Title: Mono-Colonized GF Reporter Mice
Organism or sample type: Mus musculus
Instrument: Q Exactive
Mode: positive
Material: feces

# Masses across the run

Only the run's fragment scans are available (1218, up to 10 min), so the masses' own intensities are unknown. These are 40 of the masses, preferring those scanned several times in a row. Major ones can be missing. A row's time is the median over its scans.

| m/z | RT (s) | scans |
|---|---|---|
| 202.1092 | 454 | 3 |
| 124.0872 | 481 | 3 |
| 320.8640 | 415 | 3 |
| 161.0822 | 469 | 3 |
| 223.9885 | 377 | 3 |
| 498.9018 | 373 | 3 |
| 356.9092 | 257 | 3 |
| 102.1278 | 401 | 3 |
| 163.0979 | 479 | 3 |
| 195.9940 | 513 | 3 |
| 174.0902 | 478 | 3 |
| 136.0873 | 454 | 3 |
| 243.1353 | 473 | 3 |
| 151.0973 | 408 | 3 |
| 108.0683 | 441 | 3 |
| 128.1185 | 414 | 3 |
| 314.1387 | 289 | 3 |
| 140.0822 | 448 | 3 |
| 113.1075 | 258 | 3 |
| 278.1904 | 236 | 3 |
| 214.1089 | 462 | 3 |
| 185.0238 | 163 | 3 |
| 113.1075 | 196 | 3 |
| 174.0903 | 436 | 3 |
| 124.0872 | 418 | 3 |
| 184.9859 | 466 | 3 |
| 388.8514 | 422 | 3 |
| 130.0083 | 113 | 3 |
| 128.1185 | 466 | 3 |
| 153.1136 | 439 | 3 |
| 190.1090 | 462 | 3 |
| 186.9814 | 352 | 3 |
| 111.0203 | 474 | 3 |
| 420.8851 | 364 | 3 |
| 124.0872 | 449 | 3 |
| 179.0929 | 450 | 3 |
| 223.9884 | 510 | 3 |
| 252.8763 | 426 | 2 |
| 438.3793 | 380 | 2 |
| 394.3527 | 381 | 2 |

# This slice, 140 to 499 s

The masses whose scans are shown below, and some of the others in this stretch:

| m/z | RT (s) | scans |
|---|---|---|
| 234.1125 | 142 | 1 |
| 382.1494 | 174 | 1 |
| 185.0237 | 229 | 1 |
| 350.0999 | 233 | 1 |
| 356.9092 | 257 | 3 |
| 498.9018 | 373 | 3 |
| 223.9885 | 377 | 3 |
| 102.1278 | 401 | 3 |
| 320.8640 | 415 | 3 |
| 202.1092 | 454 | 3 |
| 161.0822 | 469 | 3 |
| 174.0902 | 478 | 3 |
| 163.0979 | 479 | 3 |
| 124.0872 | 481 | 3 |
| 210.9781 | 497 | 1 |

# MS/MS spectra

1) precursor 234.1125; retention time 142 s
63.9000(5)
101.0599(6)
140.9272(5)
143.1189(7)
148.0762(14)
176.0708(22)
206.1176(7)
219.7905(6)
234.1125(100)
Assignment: Best ion formula, uncertain: C13H16NO3+. (p = 0.86).
Peak assignments: m/z 101.0599 C5H9O2+ | m/z 148.0762 C9H10NO+ loss of C4H6O2 | m/z 176.0708 C10H10NO2+ loss of C3H6O | m/z 206.1176 C12H16NO2+ loss of CO | m/z 234.1125 C13H16NO3+ precursor
Ranked candidates for C13H15NO3 [M+H]+: O=CN1CCc2c(cccc2OCC2CO2)C1: 14% | 2-methyl-6-(3-oxobutyl)-4H-1,4-benzoxazin-3-one, CC(=O)CCc1ccc2c(c1)NC(=O)C(C)O2: 8% | 2-methyl-7-(3-oxobutyl)-4H-1,4-benzoxazin-3-one, CC(=O)CCc1ccc2c(c1)OC(C)C(=O)N2: 6% | Colletotrin A, CC1(C)OCCC2(O)Oc3ccccc3N=C12: 4% | none of these: 68%

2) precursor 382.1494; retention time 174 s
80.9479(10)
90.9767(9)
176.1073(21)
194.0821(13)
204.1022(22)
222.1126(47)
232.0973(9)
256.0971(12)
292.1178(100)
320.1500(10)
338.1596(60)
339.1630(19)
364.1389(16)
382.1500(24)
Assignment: Ion C18H24NO8+, likely [M+H]+ of C18H23NO8; structure open. (p = 0.84).
Peak assignments: m/z 176.1073 C11H14NO+ | m/z 194.0821 C10H12NO3+ | m/z 204.1022 C12H14NO2+ | m/z 222.1126 C12H16NO3+ | m/z 232.0973 C13H14NO3+ | m/z 256.0971 C15H14NO3+ | m/z 292.1178 C15H18NO5+ loss of C3H6O3 | m/z 320.1500 C17H22NO5+ loss of CH2O3 | m/z 338.1596 C17H24NO6+ loss of CO2 | m/z 364.1389 C18H22NO7+ loss of H2O | m/z 382.1500 C18H24NO8+ precursor

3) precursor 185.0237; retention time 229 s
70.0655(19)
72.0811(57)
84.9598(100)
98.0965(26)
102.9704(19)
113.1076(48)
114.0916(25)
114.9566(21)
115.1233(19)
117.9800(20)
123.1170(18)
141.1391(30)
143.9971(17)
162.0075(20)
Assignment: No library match. No confident formula.

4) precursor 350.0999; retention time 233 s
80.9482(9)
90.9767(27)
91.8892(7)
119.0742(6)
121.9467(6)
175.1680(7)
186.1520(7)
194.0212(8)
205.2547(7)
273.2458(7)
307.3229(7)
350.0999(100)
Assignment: The ion is C18H17NNaO5+. This ion alone may not settle the call.

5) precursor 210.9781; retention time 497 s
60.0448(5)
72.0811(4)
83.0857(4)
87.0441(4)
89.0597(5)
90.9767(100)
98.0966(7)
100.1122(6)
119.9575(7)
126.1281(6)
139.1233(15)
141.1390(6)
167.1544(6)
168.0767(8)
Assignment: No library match. No confident formula.

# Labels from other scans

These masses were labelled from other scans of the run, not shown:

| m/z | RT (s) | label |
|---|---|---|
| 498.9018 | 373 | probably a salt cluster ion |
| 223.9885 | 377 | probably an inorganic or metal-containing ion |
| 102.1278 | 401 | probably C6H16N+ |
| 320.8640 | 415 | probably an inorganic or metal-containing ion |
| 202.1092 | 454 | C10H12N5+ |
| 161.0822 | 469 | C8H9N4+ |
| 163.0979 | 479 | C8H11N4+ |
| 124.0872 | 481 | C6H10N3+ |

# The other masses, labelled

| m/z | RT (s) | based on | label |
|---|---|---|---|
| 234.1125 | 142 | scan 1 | tentatively C13H16NO3+ |
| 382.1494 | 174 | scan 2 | probably C18H23NO8 [M+H]+ |
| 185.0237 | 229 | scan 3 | unlabelled |
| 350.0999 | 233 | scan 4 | probably C18H17NNaO5+ |
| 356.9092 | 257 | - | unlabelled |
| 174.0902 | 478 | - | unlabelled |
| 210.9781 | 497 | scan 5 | unlabelled |